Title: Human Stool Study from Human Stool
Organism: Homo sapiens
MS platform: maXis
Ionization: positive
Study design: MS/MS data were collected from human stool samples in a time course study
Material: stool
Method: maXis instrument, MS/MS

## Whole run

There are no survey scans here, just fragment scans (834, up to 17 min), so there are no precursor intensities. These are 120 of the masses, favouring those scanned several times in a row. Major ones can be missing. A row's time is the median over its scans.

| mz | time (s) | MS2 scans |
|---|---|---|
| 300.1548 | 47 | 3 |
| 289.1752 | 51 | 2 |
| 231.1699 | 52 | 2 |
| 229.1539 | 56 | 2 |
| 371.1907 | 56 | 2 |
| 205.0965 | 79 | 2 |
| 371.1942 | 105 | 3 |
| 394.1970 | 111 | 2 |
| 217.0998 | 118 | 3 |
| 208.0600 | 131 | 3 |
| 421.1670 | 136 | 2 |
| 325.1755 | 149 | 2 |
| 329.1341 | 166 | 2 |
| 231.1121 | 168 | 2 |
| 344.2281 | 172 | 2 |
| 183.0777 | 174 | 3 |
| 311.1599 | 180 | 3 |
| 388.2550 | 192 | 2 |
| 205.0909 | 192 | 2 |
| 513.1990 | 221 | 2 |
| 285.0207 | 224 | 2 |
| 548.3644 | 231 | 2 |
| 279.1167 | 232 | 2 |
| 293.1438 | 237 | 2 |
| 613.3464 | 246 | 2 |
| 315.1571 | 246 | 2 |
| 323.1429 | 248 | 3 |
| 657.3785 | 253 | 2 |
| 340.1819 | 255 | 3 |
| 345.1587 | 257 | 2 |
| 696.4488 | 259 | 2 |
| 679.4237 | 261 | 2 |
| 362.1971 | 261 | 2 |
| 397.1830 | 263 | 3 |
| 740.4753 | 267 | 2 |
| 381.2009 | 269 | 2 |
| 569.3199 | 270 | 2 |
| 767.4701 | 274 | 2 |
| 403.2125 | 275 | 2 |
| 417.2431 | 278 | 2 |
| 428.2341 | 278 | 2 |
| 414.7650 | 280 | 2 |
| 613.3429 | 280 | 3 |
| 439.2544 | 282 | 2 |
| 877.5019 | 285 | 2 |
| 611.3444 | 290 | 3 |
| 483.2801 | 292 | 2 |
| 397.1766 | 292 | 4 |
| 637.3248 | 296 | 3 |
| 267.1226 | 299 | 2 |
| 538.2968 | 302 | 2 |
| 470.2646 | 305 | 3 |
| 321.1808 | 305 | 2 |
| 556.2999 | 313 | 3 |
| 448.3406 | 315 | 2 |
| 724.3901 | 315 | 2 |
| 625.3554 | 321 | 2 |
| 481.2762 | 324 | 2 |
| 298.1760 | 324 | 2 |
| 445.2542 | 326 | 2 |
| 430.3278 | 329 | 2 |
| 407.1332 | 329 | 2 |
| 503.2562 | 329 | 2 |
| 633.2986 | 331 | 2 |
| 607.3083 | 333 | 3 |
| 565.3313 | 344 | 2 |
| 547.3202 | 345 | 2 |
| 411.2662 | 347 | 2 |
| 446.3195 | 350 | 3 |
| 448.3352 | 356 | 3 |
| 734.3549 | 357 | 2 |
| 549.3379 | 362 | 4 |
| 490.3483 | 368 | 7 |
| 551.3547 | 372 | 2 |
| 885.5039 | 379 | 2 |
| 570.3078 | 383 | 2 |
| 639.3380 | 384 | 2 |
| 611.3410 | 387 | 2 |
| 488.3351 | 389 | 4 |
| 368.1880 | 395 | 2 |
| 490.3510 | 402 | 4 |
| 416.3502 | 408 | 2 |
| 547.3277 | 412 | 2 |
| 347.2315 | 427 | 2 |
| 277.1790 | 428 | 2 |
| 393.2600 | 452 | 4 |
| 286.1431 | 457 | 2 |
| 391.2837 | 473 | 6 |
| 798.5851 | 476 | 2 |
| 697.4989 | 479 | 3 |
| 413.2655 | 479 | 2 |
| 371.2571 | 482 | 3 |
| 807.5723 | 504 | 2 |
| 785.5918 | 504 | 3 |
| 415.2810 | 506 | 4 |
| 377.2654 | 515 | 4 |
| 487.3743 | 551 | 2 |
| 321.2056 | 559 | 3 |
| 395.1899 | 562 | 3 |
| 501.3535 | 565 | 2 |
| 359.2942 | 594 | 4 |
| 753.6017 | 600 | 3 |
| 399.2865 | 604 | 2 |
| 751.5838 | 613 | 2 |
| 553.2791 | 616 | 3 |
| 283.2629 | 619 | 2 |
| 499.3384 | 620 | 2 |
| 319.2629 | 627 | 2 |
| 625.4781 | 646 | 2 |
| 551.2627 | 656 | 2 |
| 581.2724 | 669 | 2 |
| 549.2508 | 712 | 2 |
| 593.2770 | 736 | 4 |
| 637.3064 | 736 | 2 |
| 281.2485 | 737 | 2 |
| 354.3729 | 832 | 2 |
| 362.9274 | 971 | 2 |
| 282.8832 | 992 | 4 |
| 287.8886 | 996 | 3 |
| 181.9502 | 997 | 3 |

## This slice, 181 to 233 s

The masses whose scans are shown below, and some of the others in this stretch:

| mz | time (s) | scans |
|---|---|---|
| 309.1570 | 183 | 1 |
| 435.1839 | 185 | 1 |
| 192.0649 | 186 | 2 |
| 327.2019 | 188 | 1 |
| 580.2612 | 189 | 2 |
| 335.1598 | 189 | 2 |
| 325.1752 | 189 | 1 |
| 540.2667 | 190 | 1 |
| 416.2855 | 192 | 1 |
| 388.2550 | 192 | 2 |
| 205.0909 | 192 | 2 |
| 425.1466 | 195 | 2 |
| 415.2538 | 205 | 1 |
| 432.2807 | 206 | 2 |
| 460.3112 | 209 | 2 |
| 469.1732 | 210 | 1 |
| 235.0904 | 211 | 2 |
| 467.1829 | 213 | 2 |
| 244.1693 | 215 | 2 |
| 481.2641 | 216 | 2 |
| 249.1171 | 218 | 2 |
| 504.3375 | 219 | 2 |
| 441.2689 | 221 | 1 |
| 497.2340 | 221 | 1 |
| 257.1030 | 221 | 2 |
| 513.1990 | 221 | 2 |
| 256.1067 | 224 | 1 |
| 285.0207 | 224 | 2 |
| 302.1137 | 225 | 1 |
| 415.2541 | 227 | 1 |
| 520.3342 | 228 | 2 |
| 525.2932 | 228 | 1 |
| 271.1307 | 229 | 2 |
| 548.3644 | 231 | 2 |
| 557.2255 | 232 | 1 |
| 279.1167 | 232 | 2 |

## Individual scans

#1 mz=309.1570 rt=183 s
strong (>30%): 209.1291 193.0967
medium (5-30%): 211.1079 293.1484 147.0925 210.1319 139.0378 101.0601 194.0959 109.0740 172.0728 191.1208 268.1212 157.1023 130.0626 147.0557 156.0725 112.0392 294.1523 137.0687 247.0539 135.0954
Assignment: Fragments with one fitting formula: 112.0392 C5H6NO2+, 101.0601 C5H9O2+. No confident formula. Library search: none.

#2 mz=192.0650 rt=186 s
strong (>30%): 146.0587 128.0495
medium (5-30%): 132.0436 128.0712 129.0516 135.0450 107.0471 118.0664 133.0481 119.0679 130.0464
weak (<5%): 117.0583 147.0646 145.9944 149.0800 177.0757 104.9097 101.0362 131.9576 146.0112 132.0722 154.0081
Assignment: Likely formula C10H9NO3 ([M+H]+, ion C10H10NO3+). This scan alone may not settle the call. Estimated probability 0.84.
Peak assignments: m/z 128.0495 C9H6N+ loss of CH2O2 + H2O | m/z 132.0436 C8H6NO+ loss of C2H4O2 | m/z 146.0587 C9H8NO+ loss of CH2O2
Possible structures for C10H9NO3 [M+H]+ (probability): (2-oxo-2,3-dihydro-1H-indol-3-yl)acetic acid, O=C(O)CC1C(O)=Nc2ccccc21 (10%) | not listed (90%)

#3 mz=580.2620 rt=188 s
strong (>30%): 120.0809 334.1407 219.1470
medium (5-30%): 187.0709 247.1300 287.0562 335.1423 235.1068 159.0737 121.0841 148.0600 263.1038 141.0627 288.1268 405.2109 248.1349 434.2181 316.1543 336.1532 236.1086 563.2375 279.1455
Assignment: Fragments with one fitting formula: 120.0809 C8H10N+. No confident formula. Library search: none.

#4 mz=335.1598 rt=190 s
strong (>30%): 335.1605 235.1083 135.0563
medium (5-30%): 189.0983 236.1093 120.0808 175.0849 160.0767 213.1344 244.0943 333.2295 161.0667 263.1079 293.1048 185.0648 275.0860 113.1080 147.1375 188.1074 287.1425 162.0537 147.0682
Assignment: Fragments with one fitting formula: 147.1375 C8H19O2+, 120.0808 C8H10N+. No confident formula. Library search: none.

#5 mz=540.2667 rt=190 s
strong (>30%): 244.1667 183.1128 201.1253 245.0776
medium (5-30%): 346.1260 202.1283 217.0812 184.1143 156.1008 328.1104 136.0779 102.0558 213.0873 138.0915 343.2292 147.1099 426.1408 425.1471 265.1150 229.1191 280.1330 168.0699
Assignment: Fragments with one fitting formula: 138.0915 C8H12NO+. No confident formula. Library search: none.

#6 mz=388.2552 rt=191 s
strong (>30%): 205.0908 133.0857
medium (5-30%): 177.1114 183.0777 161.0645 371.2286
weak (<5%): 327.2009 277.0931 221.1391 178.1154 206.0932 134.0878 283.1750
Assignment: Composition C16H38NO9+; not identified further. Much of the strong signal is not assigned to this ion.

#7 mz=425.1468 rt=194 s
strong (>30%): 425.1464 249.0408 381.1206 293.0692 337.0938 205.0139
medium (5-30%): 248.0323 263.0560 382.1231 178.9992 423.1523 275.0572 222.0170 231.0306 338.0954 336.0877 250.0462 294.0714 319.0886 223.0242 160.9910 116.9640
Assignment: Probably not a sample metabolite as such: iron adduct ion, FeC17H32NO6Na+. Estimated probability 0.68.

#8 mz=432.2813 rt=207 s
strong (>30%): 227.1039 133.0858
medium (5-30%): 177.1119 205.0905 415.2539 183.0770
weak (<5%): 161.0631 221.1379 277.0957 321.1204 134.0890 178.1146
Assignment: Composition C18H42NO10+; not identified further. This scan alone may not settle the call. Much of the strong signal is not assigned to this ion.

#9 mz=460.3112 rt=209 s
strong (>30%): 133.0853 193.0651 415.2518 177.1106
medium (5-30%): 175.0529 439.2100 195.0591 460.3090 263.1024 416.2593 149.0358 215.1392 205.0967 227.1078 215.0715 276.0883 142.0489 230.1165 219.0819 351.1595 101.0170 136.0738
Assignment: Losses from the precursor: C2H7N to 415.2518. Fragments with one fitting formula: 142.0489 C6H8NO3+. No confident formula. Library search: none.

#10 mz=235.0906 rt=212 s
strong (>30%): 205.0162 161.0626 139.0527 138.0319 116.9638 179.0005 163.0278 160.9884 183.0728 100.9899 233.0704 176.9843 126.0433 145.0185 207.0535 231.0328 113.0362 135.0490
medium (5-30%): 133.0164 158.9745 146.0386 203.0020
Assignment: Probably not a sample metabolite as such: iron adduct ion, FeC11H19N2+. This scan alone may not settle the call. Estimated probability 0.81.

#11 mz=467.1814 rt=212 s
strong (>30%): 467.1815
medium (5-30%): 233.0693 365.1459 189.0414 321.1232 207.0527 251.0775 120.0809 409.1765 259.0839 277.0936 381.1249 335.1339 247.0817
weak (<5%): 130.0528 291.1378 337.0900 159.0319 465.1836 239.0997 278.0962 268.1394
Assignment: Losses from the precursor: C6H10O4 to 321.1232. Fragments with one fitting formula: 120.0809 C8H10N+. No confident formula. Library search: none.

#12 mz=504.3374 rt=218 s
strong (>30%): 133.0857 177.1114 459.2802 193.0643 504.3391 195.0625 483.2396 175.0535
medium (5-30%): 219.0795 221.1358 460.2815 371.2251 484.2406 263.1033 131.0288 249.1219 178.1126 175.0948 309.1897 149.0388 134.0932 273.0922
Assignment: Ion formula probably C22H50NO11+. This spectrum alone may not be enough to confirm it. Estimated probability 0.63.
Peak assignments: m/z 133.0857 C6H13O3+ | m/z 175.0948 C8H15O4+ | m/z 177.1114 C8H17O4+ | m/z 193.0643 C14H9O+ | m/z 371.2251 C16H35O9+ loss of C6H15NO2 | m/z 459.2802 C20H43O11+ loss of C2H7N | m/z 504.3391 C22H50NO11+ precursor

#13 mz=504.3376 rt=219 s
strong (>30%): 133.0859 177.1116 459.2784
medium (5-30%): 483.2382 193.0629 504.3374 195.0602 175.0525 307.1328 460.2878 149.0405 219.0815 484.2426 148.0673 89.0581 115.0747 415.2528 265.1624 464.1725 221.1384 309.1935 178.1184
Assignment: Ion formula probably C22H50NO11+. This spectrum alone may not be enough to confirm it. Estimated probability 0.70.
Peak assignments: m/z 115.0747 C6H11O2+ | m/z 133.0859 C6H13O3+ | m/z 177.1116 C8H17O4+ | m/z 193.0629 C14H9O+ | m/z 221.1384 C10H21O5+ | m/z 265.1624 C12H25O6+ | m/z 415.2528 C18H39O10+ loss of C4H11NO | m/z 459.2784 C20H43O11+ loss of C2H7N | m/z 504.3374 C22H50NO11+ precursor
Possible structures for C22H46O11 [M+NH4]+ (probability): CCOCCOCCOCCOCCOCCOCCOCCOCCOCCOCCO (6%) | OCCOCCOCCOCCOCCCCOCCOCCOCCOCCOCCO (4%) | not listed (90%)

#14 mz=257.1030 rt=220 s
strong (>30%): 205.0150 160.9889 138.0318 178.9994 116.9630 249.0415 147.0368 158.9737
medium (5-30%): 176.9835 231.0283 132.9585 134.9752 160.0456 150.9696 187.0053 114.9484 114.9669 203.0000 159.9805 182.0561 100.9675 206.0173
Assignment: Likely metal adduct ion. Estimated probability 0.71.

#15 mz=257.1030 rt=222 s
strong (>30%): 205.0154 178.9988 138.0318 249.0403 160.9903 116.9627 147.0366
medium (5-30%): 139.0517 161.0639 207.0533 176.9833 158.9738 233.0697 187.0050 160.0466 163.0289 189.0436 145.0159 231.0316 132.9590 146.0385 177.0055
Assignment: Likely metal adduct ion. Estimated probability 0.71.

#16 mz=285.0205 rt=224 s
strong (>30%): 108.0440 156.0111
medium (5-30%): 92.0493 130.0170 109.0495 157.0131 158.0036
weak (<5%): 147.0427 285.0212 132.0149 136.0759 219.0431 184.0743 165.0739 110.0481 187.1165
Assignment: [M+H]+ of C10H9ClN4O2S, probably Sulfachloropyridazine, Nc1ccc(S(=O)(=O)Nc2ccc(Cl)nn2)cc1. Estimated probability 0.87. Class: Benzene and substituted derivatives.
Peak assignments: m/z 92.0493 C6H6N+ loss of C4H4ClN3O2S | m/z 108.0440 C6H6NO+ loss of C4H4ClN3OS | m/z 130.0170 C4H5ClN3+ loss of C6H5NO2S | m/z 156.0111 C6H6NO2S+ loss of C4H4ClN3 | m/z 285.0212 C10H10ClN4O2S+ precursor
Possible structures for C10H9ClN4O2S [M+H]+ (probability): Sulfachloropyridazine, Nc1ccc(S(=O)(=O)Nc2ccc(Cl)nn2)cc1 (87%) | Sulfaclozine, Nc1ccc(S(=O)(=O)Nc2cncc(Cl)n2)cc1 (4%) | not listed (9%)

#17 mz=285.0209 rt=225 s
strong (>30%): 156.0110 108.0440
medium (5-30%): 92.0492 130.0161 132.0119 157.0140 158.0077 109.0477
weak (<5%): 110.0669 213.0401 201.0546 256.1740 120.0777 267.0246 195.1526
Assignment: [M+H]+ of C10H9ClN4O2S, probably Sulfachloropyridazine, Nc1ccc(S(=O)(=O)Nc2ccc(Cl)nn2)cc1. Estimated probability 0.74. Class: Benzene and substituted derivatives. This scan alone may not settle the call.
Peak assignments: m/z 92.0492 C6H6N+ loss of C4H4ClN3O2S | m/z 108.0440 C6H6NO+ loss of C4H4ClN3OS | m/z 130.0161 C4H5ClN3+ loss of C6H5NO2S | m/z 156.0110 C6H6NO2S+ loss of C4H4ClN3
Possible structures for C10H9ClN4O2S [M+H]+ (probability): Sulfachloropyridazine, Nc1ccc(S(=O)(=O)Nc2ccc(Cl)nn2)cc1 (74%) | Sulfaclozine, Nc1ccc(S(=O)(=O)Nc2cncc(Cl)n2)cc1 (10%) | not listed (16%)

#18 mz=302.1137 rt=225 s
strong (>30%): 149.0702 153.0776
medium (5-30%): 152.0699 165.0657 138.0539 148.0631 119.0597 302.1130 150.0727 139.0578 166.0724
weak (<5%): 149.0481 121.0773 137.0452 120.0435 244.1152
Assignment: Tentatively Cc1ncc(CO)c(C=NNc2ccc(C(=O)O)cc2)c1O (C15H15N3O4, [M+H]+). Estimated probability 0.52.
Peak assignments: m/z 119.0597 C7H7N2+ loss of C8H9NO4 | m/z 138.0539 C7H8NO2+ loss of C8H8N2O2 | m/z 148.0631 C8H8N2O+• | m/z 149.0702 C8H9N2O+ loss of C7H7NO3 | m/z 152.0699 C8H10NO2+ loss of C7H6N2O2 | m/z 153.0776 C8H11NO2+• | m/z 165.0657 C8H9N2O2+ loss of C7H7NO2 | m/z 302.1130 C15H16N3O4+ precursor
Possible structures for C15H15N3O4 [M+H]+ (probability): Cc1ncc(CO)c(C=NNc2ccc(C(=O)O)cc2)c1O (52%) | Cc1ncc(CO)c(C=NN=Cc2ccc(O)c(O)c2)c1O (6%) | Cc1ncc(CO)c(C=NNC(=O)c2ccc(O)cc2)c1O (4%) | Cc1ncc(CO)c(C=NNc2cccc(C(=O)O)c2)c1O (3%) | not listed (35%)

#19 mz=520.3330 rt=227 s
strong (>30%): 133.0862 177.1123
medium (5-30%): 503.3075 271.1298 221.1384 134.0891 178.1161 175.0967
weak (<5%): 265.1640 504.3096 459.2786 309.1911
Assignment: [M+NH4]+ of C22H46O12, probably undecaethylene glycol, OCCOCCOCCOCCOCCOCCOCCOCCOCCOCCOCCO. This scan alone may not settle the call. Estimated probability 0.78.
Peak assignments: m/z 133.0862 C6H13O3+ | m/z 175.0967 C8H15O4+ | m/z 177.1123 C8H17O4+ | m/z 221.1384 C10H21O5+ | m/z 265.1640 C12H25O6+ | m/z 503.3075 C22H47O12+ loss of NH3
Possible structures for C22H46O12 [M+NH4]+ (probability): undecaethylene glycol, OCCOCCOCCOCCOCCOCCOCCOCCOCCOCCOCCO (78%) | not listed (22%)

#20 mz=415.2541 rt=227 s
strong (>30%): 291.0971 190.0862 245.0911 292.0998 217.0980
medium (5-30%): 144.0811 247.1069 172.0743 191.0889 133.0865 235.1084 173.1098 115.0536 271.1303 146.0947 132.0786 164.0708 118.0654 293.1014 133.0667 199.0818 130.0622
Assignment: Fragments with one fitting formula: 144.0811 C10H10N+, 118.0654 C8H8N+, 115.0536 C9H7+. No confident formula. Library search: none.

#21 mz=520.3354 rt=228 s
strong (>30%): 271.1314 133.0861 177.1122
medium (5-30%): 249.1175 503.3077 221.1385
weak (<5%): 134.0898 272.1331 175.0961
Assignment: Fragments with one fitting formula: 133.0861 C6H13O3+. No confident formula. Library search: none.

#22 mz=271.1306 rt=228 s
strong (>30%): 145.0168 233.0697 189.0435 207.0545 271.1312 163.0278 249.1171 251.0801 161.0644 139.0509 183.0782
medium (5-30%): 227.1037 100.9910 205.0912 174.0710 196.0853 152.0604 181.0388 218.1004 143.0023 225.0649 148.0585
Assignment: Probably not a sample metabolite as such: calcium adduct ion, CaC9H24N2O3Na+. Estimated probability 0.55.

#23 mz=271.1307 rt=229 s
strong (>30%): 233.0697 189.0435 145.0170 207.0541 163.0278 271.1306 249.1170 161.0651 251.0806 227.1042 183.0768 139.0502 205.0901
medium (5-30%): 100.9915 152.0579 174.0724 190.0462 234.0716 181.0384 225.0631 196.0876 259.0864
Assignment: Probably not a sample metabolite as such: calcium adduct ion, CaC9H24N2O3Na+. Estimated probability 0.55.

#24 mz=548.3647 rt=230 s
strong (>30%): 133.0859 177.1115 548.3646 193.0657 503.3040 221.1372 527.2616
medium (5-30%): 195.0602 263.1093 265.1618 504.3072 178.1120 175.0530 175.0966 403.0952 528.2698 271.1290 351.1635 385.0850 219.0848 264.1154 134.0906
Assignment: Losses from the precursor: C2H7N to 503.3040. Fragments with one fitting formula: 133.0859 C6H13O3+. No confident formula. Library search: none.

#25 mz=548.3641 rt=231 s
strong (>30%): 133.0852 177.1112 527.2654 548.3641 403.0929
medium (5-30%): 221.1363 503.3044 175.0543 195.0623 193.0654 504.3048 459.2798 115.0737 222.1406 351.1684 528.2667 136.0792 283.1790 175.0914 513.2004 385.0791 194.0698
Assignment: Ion formula probably C24H54NO12+. This spectrum alone may not be enough to confirm it. Estimated probability 0.56.
Peak assignments: m/z 133.0852 C6H13O3+ | m/z 177.1112 C8H17O4+ | m/z 221.1363 C10H21O5+ | m/z 459.2798 C20H43O11+ loss of C4H11NO | m/z 503.3044 C22H47O12+ loss of C2H7N | m/z 548.3641 C24H54NO12+ precursor

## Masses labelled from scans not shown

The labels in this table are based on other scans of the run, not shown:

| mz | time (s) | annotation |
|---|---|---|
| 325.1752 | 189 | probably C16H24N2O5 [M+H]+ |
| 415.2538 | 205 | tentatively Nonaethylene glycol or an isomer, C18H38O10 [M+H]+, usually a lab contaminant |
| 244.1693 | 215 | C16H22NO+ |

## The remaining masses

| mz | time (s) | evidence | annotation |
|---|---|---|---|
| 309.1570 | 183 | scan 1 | unknown |
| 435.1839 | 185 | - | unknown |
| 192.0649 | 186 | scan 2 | probably C10H9NO3 [M+H]+ |
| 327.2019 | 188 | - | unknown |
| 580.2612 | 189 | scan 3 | unknown |
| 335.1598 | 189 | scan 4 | unknown |
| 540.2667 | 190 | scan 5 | unknown |
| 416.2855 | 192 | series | probably a PEG-type polymer or detergent, in a series 44.026 Da apart in neutral mass |
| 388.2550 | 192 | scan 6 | probably C16H38NO9+ (the spectrum may be mixed) |
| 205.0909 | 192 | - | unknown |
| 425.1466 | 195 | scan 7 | probably an iron adduct ion, in a PEG-type series, so probably a contaminant |
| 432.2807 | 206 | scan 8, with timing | probably [M+NH4]+ of the molecule that gives 415.2538 (tentatively Nonaethylene glycol or an isomer), usually a lab contaminant |
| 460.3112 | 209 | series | probably a PEG-type polymer or detergent, in a series 44.026 Da apart in neutral mass |
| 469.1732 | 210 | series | probably a PEG-type polymer or detergent, in a series 44.026 Da apart in neutral mass |
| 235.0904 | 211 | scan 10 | probably an iron adduct ion, in a PEG-type series, so probably a contaminant |
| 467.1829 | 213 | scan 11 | unknown |
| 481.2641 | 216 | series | probably a PEG-type polymer or detergent, in a series 44.026 Da apart in neutral mass |
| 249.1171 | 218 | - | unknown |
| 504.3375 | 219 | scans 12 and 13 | tentatively C22H50NO11+, in a PEG-type series, so probably a contaminant |
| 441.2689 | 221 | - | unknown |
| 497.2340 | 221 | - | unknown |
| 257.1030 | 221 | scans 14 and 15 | probably a metal adduct ion, in a PEG-type series, so probably a contaminant |
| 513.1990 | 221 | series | probably a PEG-type polymer or detergent, in a series 44.026 Da apart in neutral mass |
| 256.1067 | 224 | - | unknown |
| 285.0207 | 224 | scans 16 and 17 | likely Sulfachloropyridazine, C10H9ClN4O2S [M+H]+, often an added standard |
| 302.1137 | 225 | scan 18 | tentatively Cc1ncc(CO)c(C=NNc2ccc(C(=O)O)cc2)c1O, C15H15N3O4 [M+H]+ |
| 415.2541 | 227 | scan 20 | unknown |
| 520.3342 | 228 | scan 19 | likely undecaethylene glycol, C22H46O12 [M+NH4]+, usually a lab contaminant |
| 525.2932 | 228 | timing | probably [M+Na]+ of the molecule that gives 520.3342 (likely undecaethylene glycol), usually a lab contaminant |
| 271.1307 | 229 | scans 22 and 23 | probably a calcium adduct ion |
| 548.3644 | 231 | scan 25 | tentatively C24H54NO12+, in a PEG-type series, so probably a contaminant |
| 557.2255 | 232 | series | probably a PEG-type polymer or detergent, in a series 44.026 Da apart in neutral mass |
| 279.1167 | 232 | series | probably a PEG-type polymer or detergent, in a series 44.026 Da apart in neutral mass |

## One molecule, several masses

- At 205 s, 2 masses probably come from one molecule, tentatively Nonaethylene glycol or an isomer (C18H38O10), usually a lab contaminant: 415.2538 [M+H]+ and 432.2807 [M+NH4]+.
- At 228 s, 2 masses probably come from one molecule, likely undecaethylene glycol (C22H46O12), usually a lab contaminant: 520.3342 [M+NH4]+ and 525.2932 [M+Na]+.